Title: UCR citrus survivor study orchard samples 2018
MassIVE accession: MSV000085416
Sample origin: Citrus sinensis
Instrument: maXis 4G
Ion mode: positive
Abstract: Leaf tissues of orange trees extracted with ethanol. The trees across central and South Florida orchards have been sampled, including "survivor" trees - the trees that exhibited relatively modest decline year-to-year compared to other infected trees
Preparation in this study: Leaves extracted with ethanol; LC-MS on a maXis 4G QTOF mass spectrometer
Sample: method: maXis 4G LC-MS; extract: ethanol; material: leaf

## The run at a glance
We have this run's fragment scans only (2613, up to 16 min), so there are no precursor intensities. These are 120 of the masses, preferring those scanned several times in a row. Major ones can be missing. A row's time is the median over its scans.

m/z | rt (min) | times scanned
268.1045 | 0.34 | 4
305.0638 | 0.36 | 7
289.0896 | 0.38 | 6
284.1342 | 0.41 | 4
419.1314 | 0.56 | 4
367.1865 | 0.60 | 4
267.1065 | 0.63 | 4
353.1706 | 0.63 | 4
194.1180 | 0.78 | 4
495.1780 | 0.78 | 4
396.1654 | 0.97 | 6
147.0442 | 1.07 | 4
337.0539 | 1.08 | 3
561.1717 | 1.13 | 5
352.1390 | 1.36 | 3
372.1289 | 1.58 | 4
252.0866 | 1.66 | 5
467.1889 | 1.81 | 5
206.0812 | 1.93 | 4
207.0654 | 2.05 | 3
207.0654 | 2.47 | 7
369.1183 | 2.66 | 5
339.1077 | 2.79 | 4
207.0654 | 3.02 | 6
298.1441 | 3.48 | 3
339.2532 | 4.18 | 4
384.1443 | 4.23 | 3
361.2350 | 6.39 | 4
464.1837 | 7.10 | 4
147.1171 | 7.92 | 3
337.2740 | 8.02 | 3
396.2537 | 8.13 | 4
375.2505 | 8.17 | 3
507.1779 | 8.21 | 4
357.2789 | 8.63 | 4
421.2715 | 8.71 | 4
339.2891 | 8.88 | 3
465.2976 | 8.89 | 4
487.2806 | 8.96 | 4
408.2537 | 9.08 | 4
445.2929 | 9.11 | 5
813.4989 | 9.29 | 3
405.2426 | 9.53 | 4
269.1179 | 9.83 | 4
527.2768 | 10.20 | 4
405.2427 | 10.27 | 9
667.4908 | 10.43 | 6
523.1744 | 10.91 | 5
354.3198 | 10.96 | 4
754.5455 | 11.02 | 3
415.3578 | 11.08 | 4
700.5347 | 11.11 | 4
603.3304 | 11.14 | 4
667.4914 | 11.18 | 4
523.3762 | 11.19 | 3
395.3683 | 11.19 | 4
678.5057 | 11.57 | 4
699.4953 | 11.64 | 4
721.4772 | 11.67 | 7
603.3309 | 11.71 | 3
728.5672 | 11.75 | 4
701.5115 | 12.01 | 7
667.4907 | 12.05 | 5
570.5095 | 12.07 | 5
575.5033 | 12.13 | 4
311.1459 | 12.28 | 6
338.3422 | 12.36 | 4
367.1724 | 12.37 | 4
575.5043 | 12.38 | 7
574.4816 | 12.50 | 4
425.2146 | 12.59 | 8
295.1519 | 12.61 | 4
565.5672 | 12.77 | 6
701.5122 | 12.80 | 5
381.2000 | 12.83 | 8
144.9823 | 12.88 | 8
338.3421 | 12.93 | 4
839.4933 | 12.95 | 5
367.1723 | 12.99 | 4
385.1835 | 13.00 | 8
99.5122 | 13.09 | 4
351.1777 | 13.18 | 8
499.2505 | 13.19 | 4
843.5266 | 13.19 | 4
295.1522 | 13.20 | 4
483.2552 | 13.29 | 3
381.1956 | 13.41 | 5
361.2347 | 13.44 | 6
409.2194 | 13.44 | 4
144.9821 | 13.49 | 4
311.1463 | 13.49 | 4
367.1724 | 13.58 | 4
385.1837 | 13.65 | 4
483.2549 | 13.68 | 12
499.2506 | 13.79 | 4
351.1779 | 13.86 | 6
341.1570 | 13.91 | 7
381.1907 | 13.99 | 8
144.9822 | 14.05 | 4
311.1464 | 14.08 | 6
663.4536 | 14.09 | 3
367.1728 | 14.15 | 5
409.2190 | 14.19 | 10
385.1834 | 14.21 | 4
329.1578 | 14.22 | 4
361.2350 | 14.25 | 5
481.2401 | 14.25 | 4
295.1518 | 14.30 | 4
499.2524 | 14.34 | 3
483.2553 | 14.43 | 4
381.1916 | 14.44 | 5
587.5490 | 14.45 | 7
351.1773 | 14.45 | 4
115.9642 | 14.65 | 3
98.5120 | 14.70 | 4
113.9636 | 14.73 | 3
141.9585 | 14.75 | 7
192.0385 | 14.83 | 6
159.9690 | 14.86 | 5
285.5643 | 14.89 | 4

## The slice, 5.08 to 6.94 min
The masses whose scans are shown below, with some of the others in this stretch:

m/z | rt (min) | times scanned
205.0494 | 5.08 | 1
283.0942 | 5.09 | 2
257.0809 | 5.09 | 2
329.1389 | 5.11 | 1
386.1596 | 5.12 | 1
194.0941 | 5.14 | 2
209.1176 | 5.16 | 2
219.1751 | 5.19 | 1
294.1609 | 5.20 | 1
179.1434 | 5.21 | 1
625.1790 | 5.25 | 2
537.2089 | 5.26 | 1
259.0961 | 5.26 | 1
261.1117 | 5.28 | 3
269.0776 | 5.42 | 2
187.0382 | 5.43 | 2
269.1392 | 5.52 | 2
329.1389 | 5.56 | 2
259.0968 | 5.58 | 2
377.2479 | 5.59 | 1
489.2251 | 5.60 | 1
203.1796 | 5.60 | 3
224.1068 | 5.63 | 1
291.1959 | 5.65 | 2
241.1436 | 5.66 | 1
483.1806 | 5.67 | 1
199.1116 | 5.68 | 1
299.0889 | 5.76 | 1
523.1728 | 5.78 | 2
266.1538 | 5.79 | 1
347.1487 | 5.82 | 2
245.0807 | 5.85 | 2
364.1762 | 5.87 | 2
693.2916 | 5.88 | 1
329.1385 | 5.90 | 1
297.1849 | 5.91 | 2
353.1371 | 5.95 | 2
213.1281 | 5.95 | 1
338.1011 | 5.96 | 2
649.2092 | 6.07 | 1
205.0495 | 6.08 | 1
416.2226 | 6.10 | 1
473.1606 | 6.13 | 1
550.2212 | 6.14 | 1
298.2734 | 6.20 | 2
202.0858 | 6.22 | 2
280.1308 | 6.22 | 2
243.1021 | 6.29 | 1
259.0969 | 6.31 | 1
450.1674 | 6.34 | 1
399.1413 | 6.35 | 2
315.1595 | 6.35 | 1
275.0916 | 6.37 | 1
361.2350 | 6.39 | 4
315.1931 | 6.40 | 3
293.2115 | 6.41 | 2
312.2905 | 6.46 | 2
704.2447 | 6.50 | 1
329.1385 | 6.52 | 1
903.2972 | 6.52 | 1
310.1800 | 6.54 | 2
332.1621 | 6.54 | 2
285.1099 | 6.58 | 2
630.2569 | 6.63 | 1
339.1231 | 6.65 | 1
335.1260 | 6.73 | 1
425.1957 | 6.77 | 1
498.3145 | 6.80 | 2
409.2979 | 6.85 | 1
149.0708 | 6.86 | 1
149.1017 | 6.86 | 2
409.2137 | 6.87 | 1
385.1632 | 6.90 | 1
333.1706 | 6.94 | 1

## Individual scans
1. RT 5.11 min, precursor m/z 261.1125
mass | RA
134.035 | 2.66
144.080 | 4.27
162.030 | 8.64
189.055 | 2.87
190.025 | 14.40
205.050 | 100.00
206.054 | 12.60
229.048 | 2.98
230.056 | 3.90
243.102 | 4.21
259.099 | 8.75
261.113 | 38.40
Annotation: Likely formula C15H16O4 ([M+H]+, ion C15H17O4+). Estimated probability 0.95. Likely class: Coumarins and derivatives.
Fragment ions: 190.025 = C10H6O4+•; 205.050 = C11H9O4+ (loss of C4H8); 243.102 = C15H15O3+ (loss of H2O); 261.113 = C15H17O4+ precursor

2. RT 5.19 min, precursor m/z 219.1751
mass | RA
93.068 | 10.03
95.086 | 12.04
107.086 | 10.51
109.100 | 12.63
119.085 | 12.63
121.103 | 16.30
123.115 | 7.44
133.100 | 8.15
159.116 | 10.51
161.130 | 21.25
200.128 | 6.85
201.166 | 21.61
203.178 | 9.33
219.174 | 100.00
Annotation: Composition C15H23O+; not identified further.

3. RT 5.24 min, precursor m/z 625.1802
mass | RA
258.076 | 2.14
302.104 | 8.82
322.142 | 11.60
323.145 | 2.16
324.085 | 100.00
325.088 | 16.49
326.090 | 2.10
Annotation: Composition C32H30N2NaO10+; not identified further. Estimated probability 0.98. Likely class: Quinolines and derivatives.
Fragment ions: 322.142 = C18H21NNaO3+

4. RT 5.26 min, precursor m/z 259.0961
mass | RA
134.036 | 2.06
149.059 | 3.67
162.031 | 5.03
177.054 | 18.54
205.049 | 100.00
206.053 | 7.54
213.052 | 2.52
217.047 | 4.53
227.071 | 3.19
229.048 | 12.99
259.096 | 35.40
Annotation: Tentative composition C15H15O4+. A better scan would help confirm this. Estimated probability 0.72.
Fragment ions: 177.054 = C10H9O3+ (loss of C5H6O); 205.049 = C11H9O4+ (loss of C4H6); 259.096 = C15H15O4+ precursor

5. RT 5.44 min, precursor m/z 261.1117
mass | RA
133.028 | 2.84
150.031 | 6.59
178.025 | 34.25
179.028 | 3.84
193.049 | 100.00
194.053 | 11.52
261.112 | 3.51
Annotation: Likely formula C15H16O4 ([M+H]+, ion C15H17O4+). Estimated probability 0.99. Likely class: Coumarins and derivatives.
Fragment ions: 178.025 = C9H6O4+•; 193.049 = C10H9O4+ (loss of C5H8); 261.112 = C15H17O4+ precursor

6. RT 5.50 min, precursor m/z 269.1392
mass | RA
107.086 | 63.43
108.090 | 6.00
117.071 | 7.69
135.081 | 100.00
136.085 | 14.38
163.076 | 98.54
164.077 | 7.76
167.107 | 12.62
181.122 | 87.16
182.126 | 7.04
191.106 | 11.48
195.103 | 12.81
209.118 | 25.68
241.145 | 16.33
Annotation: Composition C14H21O5+; not identified further. Estimated probability 1.00.
Fragment ions: 107.086 = C8H11+ (loss of C6H10O5); 117.071 = C9H9+ (loss of C5H12O5); 135.081 = C9H11O+ (loss of C5H10O4); 163.076 = C10H11O2+ (loss of C4H10O3); 167.107 = C10H15O2+ (loss of C4H6O3); 181.122 = C11H17O2+ (loss of C3H4O3); 191.106 = C12H15O2+ (loss of C2H6O3); 209.118 = C12H17O3+ (loss of C2H4O2)

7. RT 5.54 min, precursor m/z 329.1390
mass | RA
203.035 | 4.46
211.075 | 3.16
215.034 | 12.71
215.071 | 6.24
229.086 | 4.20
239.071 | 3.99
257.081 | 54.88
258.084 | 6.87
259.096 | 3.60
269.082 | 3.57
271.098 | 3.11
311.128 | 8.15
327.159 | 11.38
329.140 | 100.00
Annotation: Composition C19H21O5+; not identified further. Estimated probability 1.00. Likely class: Coumarins and derivatives.
Fragment ions: 203.035 = C11H7O4+ (loss of C8H14O); 211.075 = C14H11O2+ (loss of C5H10O3); 215.034 = C12H7O4+ (loss of C7H14O); 215.071 = C13H11O3+ (loss of C6H10O2); 229.086 = C14H13O3+ (loss of C5H8O2); 239.071 = C15H11O3+ (loss of C4H10O2); 257.081 = C15H13O4+ (loss of C4H8O); 259.096 = C15H15O4+ (loss of C4H6O); 269.082 = C16H13O4+ (loss of C3H8O); 311.128 = C19H19O4+ (loss of H2O); 329.140 = C19H21O5+ precursor

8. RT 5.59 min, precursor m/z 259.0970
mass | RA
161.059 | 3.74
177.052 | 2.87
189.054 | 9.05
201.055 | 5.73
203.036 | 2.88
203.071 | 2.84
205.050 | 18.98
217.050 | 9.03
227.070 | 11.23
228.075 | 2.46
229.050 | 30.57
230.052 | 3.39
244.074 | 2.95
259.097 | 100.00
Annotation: Composition C15H15O4+; not identified further. Estimated probability 1.00. Likely class: Coumarins and derivatives.
Fragment ions: 189.054 = C11H9O3+ (loss of C4H6O); 201.055 = C12H9O3+ (loss of C3H6O); 203.071 = C12H11O3+ (loss of C3H4O); 205.050 = C11H9O4+ (loss of C4H6); 217.050 = C12H9O4+ (loss of C3H6); 227.070 = C14H11O3+ (loss of CH4O); 229.050 = C13H9O4+ (loss of C2H6); 259.097 = C15H15O4+ precursor

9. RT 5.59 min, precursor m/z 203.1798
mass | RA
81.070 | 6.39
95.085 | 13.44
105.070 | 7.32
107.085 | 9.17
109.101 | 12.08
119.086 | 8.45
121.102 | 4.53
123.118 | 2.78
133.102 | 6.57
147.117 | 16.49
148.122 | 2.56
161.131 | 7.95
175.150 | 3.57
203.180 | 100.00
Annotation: Composition C15H23+; not identified further. Estimated probability 1.00.
Fragment ions: 81.070 = C6H9+ (loss of C9H14); 95.085 = C7H11+ (loss of C8H12); 105.070 = C8H9+ (loss of C7H14); 107.085 = C8H11+ (loss of C7H12); 109.101 = C8H13+ (loss of C7H10); 119.086 = C9H11+ (loss of C6H12); 121.102 = C9H13+ (loss of C6H10); 147.117 = C11H15+ (loss of C4H8); 203.180 = C15H23+ precursor

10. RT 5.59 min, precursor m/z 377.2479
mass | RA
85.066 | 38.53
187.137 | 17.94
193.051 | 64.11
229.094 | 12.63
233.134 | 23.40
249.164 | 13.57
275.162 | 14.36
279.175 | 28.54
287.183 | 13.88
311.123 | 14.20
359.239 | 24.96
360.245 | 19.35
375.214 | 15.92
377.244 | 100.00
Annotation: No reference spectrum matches. No confident formula.

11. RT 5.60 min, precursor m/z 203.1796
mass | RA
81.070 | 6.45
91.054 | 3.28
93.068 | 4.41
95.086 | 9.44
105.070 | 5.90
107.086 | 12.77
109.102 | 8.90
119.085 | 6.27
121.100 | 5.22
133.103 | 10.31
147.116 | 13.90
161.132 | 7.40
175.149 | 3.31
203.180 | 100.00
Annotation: Composition C15H23+; not identified further. Estimated probability 1.00.
Fragment ions: 81.070 = C6H9+ (loss of C9H14); 91.054 = C7H7+ (loss of C8H16); 95.086 = C7H11+ (loss of C8H12); 105.070 = C8H9+ (loss of C7H14); 107.086 = C8H11+ (loss of C7H12); 109.102 = C8H13+ (loss of C7H10); 119.085 = C9H11+ (loss of C6H12); 121.100 = C9H13+ (loss of C6H10); 147.116 = C11H15+ (loss of C4H8); 161.132 = C12H17+ (loss of C3H6); 203.180 = C15H23+ precursor

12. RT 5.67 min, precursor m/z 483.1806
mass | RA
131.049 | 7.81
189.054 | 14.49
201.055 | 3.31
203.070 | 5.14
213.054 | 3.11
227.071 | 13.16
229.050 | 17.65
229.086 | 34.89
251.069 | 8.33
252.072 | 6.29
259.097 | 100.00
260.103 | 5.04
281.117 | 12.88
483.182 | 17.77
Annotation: Likely formula C30H26O6 ([M+H]+, ion C30H27O6+). Estimated probability 0.80. Likely class: Coumarins and derivatives.
Fragment ions: 131.049 = C9H7O+; 189.054 = C11H9O3+; 203.070 = C12H11O3+; 227.071 = C14H11O3+; 229.050 = C13H9O4+; 229.086 = C14H13O3+; 251.069 = C16H11O3+; 259.097 = C15H15O4+; 281.117 = C18H17O3+; 483.182 = C30H27O6+ precursor

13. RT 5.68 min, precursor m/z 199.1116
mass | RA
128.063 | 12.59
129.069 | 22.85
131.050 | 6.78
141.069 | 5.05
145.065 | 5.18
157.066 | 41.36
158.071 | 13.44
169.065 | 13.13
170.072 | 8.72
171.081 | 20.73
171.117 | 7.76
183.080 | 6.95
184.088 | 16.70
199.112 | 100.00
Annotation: Composition C14H15O+; not identified further. Estimated probability 1.00.
Fragment ions: 129.069 = C10H9+ (loss of C4H6O); 131.050 = C9H7O+ (loss of C5H8); 141.069 = C11H9+ (loss of C3H6O); 145.065 = C10H9O+ (loss of C4H6); 169.065 = C12H9O+ (loss of C2H6); 170.072 = C12H10O+•; 171.081 = C12H11O+ (loss of C2H4); 171.117 = C13H15+ (loss of CO); 183.080 = C13H11O+ (loss of CH4); 184.088 = C13H12O+•; 199.112 = C14H15O+ precursor

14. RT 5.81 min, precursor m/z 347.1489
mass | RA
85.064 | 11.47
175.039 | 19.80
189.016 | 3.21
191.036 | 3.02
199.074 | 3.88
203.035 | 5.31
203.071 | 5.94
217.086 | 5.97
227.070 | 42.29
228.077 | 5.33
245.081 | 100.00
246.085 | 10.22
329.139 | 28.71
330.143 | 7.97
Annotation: Likely formula C19H22O6 ([M+H]+, ion C19H23O6+). Estimated probability 1.00. Likely class: Coumarins and derivatives.
Possible structures for C19H22O6 [M+H]+ (probability): 0.47 CC(C)CC(=O)OC1C(O)c2c(ccc3ccc(=O)oc23)OC1(C)C; 0.08 CCC(C)C(=O)OC1C(O)c2c(ccc3ccc(=O)oc23)OC1(C)C; 0.03 CC(C)CC(=O)OC1c2c(ccc3ccc(=O)oc23)OC(C)(C)C1O; 0.42 other
Fragment ions: 85.064 = C5H9O+; 175.039 = C10H7O3+ (loss of C9H16O3); 203.071 = C12H11O3+ (loss of C7H12O3); 217.086 = C13H13O3+ (loss of C6H10O3); 227.070 = C14H11O3+ (loss of C5H12O3); 245.081 = C14H13O4+ (loss of C5H10O2); 329.139 = C19H21O5+ (loss of H2O)

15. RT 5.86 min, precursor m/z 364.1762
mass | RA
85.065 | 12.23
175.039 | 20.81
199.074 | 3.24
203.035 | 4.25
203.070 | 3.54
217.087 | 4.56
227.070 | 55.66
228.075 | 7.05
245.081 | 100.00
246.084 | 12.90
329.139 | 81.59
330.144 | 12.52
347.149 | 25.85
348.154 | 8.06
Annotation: Appears at about the same time as scan 14, and together they fit one molecule, C19H22O6, as [M+H]+ there and [M+NH4]+ here. Tentatively CC(C)CC(=O)OC1C(O)c2c(ccc3ccc(=O)oc23)OC1(C)C or a related isomer (C19H22O6, [M+NH4]+). Estimated probability 0.51. Likely class: Coumarins and derivatives.
Possible structures for C19H22O6 [M+NH4]+ (probability): 0.34 CC(C)CC(=O)OC1C(O)c2c(ccc3ccc(=O)oc23)OC1(C)C; 0.08 CC(C)CC(=O)OC1c2c(ccc3ccc(=O)oc23)OC(C)(C)C1O; 0.06 CCC(C)C(=O)OC1C(O)c2c(ccc3ccc(=O)oc23)OC1(C)C; 0.03 CCC(C)C(=O)OC1c2c(ccc3ccc(=O)oc23)OC(C)(C)C1O; 0.49 other
Fragment ions: 85.065 = C5H9O+; 175.039 = C10H7O3+ (loss of C9H19NO3); 203.035 = C11H7O4+ (loss of C8H19NO2); 245.081 = C14H13O4+ (loss of C5H13NO2); 329.139 = C19H21O5+ (loss of H2O + NH3); 347.149 = C19H23O6+ (loss of NH3)

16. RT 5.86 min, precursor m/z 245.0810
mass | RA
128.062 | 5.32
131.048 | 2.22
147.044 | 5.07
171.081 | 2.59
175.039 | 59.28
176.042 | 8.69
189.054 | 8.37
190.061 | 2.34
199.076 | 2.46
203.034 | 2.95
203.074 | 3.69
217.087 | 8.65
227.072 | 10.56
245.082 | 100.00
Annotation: Composition C14H13O4+; not identified further. Estimated probability 1.00. Likely class: Coumarins and derivatives. Possibly formed in the source.
Fragment ions: 147.044 = C9H7O2+ (loss of C5H6O2); 171.081 = C12H11O+ (loss of C2H2O3); 175.039 = C10H7O3+ (loss of C4H6O); 189.054 = C11H9O3+ (loss of C3H4O); 199.076 = C13H11O2+ (loss of CH2O2); 203.034 = C11H7O4+ (loss of C3H6); 217.087 = C13H13O3+ (loss of CO); 245.082 = C14H13O4+ precursor

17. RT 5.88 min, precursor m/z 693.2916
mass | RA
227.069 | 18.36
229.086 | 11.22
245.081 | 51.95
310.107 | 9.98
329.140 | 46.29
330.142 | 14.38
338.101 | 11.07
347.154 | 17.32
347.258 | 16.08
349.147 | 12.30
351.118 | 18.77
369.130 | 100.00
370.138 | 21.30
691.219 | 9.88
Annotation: Elutes with scan 15, and together they fit one molecule, C19H22O6, as [M+NH4]+ there and [2M+H]+ here. The ion is then C38H45O12+.
Fragment ions: 227.069 = C14H11O3+; 229.086 = C14H13O3+; 245.081 = C14H13O4+; 329.140 = C19H21O5+; 338.101 = C16H18O8+•; 347.154 = C12H27O11+; 347.258 = C22H35O3+; 351.118 = C28H15+

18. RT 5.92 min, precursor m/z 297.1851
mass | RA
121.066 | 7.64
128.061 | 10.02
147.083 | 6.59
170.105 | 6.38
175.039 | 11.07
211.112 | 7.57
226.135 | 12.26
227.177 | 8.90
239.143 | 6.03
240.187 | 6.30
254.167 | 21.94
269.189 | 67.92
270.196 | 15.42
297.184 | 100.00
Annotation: Composition C20H25O2+; not identified further. Estimated probability 0.93.
Fragment ions: 211.112 = C15H15O+ (loss of C5H10O); 226.135 = C16H18O+•; 239.143 = C17H19O+ (loss of C3H6O); 254.167 = C18H22O+•; 269.189 = C19H25O+ (loss of CO); 297.184 = C20H25O2+ precursor

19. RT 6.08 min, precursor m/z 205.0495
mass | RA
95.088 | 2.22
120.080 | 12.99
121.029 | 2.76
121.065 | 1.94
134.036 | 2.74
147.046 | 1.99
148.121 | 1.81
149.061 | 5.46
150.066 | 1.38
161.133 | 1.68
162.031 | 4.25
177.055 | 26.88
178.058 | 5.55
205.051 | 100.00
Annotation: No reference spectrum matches. No confident formula. Precursor loses CO to 177.055. Small ions: 121.065 C8H9O+.

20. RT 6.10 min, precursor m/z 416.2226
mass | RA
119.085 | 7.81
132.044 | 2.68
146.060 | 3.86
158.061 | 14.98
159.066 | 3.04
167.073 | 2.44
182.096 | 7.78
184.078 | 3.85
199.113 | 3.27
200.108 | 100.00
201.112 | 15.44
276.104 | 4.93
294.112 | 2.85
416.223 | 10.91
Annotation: Tentative composition C27H30NO3+. Estimated probability 0.51.
Fragment ions: 119.085 = C9H11+; 158.061 = C10H8NO+; 182.096 = C13H12N+; 200.108 = C13H14NO+; 416.223 = C27H30NO3+ precursor

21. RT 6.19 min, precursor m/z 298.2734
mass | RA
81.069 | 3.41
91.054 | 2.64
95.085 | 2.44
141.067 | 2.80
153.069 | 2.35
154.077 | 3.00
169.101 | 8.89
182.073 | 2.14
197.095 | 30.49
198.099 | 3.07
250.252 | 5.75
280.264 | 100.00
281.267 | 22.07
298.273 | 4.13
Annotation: A weak lead: SPB 18:2;O2, C18H35NO2, [M+H]+. Estimated probability 0.58.
Fragment ions: 250.252 = C17H32N+ (loss of CH4O2); 280.264 = C18H34NO+ (loss of H2O); 298.273 = C18H36NO2+ precursor

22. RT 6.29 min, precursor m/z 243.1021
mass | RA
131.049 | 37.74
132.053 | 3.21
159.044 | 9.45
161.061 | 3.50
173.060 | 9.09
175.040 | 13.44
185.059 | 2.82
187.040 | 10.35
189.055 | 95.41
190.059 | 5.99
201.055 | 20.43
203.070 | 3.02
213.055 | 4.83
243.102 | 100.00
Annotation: Composition C15H15O3+; not identified further. Estimated probability 1.00. Likely class: Coumarins and derivatives.
Fragment ions: 131.049 = C9H7O+ (loss of C6H8O2); 159.044 = C10H7O2+ (loss of C5H8O); 173.060 = C11H9O2+ (loss of C4H6O); 175.040 = C10H7O3+ (loss of C5H8); 187.040 = C11H7O3+ (loss of C4H8); 189.055 = C11H9O3+ (loss of C4H6); 201.055 = C12H9O3+ (loss of C3H6); 213.055 = C13H9O3+ (loss of C2H6); 243.102 = C15H15O3+ precursor

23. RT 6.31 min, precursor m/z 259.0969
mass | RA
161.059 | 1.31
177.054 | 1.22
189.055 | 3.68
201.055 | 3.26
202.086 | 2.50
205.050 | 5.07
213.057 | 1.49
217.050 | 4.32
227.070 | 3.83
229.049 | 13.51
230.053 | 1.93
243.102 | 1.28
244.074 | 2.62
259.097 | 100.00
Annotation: Composition C15H15O4+; not identified further. Estimated probability 1.00. Likely class: Coumarins and derivatives. Possibly formed in the source.
Fragment ions: 161.059 = C10H9O2+ (loss of C5H6O2); 177.054 = C10H9O3+ (loss of C5H6O); 189.055 = C11H9O3+ (loss of C4H6O); 201.055 = C12H9O3+ (loss of C3H6O); 205.050 = C11H9O4+ (loss of C4H6); 217.050 = C12H9O4+ (loss of C3H6); 227.070 = C14H11O3+ (loss of CH4O); 229.049 = C13H9O4+ (loss of C2H6); 244.074 = C14H12O4+•; 259.097 = C15H15O4+ precursor

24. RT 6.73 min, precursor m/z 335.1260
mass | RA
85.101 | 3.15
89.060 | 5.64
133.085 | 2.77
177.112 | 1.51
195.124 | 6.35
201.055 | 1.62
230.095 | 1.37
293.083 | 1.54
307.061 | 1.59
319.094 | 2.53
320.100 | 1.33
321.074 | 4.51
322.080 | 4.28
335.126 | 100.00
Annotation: Tentative composition C19H20NaO4+. This ion alone may not settle the call.

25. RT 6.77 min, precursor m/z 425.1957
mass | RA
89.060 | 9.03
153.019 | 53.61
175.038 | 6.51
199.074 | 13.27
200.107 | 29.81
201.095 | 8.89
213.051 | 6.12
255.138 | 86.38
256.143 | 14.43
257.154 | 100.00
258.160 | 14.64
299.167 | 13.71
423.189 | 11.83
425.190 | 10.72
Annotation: Likely formula C25H28O6 ([M+H]+, ion C25H29O6+). A better scan would help confirm this. Estimated probability 0.90.
Possible structures for C25H28O6 [M+H]+ (probability): 0.22 Sigmoidin A, CC(C)=CCc1cc(C2CC(=O)c3c(O)cc(O)cc3O2)c(CC=C(C)C)c(O)c1O; 0.06 C=C(C)CCc1cc(C=CC(=O)c2c(O)cc(O)cc2O)c(CCC(=C)C)c(O)c1O; 0.72 other
Fragment ions: 153.019 = C7H5O4+; 175.038 = C10H7O3+; 255.138 = C17H19O2+ (loss of C8H10O4); 257.154 = C17H21O2+ (loss of C8H8O4)

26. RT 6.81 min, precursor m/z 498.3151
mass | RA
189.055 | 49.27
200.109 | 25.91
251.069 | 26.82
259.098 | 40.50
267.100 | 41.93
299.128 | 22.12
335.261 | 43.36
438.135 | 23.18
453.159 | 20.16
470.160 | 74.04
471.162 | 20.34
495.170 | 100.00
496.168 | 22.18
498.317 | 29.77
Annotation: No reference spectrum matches. No confident formula.

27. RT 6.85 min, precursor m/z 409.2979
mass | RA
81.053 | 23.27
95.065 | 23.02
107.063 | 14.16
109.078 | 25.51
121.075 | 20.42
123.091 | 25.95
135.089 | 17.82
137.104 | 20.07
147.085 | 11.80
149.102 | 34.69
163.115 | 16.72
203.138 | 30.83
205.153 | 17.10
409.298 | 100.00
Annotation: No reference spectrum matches. No confident formula. Small ions: 123.091 C7H11N2+, 121.075 C7H9N2+.

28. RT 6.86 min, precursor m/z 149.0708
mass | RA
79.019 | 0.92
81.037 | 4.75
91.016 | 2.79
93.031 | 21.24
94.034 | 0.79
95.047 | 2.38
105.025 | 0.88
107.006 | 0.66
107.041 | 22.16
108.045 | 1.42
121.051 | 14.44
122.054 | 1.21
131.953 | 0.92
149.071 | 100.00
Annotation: Likely formula C8H8N2O ([M+H]+, ion C8H9N2O+).

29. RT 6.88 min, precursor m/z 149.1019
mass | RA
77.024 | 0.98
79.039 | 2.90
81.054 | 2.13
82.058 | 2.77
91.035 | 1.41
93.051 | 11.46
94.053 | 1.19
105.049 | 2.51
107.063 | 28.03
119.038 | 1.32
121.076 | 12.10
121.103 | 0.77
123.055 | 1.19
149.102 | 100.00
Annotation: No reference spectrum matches. No confident formula.

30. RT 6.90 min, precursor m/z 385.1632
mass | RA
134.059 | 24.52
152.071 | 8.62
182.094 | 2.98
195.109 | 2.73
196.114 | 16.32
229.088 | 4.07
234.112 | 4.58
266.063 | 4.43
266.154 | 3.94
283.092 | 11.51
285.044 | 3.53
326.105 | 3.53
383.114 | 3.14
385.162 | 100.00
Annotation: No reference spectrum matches. No confident formula. Small ions: 152.071 C8H10NO2+.

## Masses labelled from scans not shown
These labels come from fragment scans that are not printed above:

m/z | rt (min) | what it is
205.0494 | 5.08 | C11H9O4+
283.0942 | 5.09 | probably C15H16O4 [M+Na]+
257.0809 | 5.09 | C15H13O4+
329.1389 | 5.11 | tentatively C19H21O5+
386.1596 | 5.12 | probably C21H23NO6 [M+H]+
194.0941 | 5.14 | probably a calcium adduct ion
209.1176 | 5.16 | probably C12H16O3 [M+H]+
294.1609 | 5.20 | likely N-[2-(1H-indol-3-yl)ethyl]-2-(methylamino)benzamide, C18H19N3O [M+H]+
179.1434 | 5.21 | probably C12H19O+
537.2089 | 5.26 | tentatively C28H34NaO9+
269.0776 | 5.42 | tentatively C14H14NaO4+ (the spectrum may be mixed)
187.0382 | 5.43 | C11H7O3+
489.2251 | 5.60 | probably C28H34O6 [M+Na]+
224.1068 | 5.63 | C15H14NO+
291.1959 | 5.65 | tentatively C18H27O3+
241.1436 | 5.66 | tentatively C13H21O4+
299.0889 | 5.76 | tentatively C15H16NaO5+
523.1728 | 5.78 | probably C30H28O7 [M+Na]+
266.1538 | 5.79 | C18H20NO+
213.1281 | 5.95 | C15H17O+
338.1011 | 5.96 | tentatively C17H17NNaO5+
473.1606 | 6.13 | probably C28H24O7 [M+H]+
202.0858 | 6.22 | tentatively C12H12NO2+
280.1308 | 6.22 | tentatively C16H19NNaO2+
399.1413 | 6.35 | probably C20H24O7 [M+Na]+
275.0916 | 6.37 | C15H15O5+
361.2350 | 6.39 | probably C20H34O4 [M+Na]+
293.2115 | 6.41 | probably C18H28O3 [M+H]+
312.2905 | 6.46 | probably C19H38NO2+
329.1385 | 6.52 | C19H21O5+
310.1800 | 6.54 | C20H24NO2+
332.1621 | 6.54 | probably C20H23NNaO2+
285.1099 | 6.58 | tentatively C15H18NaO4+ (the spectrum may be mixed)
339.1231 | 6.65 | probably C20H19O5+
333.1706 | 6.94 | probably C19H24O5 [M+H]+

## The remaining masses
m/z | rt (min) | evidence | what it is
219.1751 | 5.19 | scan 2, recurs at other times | probably C15H23O+ (perhaps background, or a peak's tail)
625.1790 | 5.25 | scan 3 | C32H30N2NaO10+
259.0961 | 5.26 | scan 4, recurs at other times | tentatively C15H15O4+ (perhaps background, or a peak's tail)
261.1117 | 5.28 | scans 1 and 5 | probably C15H16O4 [M+H]+
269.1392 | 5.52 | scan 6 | C14H21O5+
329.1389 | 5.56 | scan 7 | C19H21O5+
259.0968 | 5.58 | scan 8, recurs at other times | C15H15O4+ (perhaps background, or a peak's tail)
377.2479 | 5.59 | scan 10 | not assigned
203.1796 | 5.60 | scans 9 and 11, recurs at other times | C15H23+ (perhaps background, or a peak's tail)
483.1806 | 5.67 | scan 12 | probably C30H26O6 [M+H]+
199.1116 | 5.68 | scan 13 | C14H15O+
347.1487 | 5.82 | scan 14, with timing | probably [M+H]+ of the molecule that gives 364.1762 (C19H22O6)
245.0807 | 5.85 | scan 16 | C14H13O4+
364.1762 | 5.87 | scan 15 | tentatively CC(C)CC(=O)OC1C(O)c2c(ccc3ccc(=O)oc23)OC1(C)C or an isomer, C19H22O6 [M+NH4]+
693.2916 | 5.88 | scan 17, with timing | probably [2M+H]+ of the molecule that gives 364.1762 (C19H22O6)
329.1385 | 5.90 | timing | probably [M+H-H2O]+ of the molecule that gives 364.1762 (C19H22O6)
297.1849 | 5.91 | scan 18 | C20H25O2+
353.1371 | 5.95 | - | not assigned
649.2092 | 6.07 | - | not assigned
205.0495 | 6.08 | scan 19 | not assigned
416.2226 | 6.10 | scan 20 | tentatively C27H30NO3+
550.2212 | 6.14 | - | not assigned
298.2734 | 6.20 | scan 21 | tentatively SPB 18:2;O2, C18H35NO2 [M+H]+
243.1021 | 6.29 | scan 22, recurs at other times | C15H15O3+ (perhaps background, or a peak's tail)
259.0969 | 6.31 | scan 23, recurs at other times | C15H15O4+ (perhaps background, or a peak's tail)
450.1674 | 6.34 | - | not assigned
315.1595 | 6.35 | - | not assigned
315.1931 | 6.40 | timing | probably [M+Na]+ of the molecule that gives 293.2115 (C18H28O3)
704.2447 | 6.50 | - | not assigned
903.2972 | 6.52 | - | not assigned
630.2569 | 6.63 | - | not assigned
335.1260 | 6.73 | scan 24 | tentatively C19H20NaO4+
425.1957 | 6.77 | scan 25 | probably C25H28O6 [M+H]+
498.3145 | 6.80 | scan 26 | not assigned
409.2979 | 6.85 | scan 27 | not assigned
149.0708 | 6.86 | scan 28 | probably C8H8N2O [M+H]+
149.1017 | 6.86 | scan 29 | not assigned
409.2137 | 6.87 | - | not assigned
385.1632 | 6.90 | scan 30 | not assigned

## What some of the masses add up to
- At 5.87 min, 4 masses probably come from one molecule, tentatively CC(C)CC(=O)OC1C(O)c2c(ccc3ccc(=O)oc23)OC1(C)C or an isomer (C19H22O6): 364.1762 [M+NH4]+, 347.1487 [M+H]+, 329.1385 [M+H-H2O]+ and 693.2916 [2M+H]+.
- At 6.41 min, 2 masses probably come from one molecule, C18H28O3: 293.2115 [M+H]+ and 315.1931 [M+Na]+.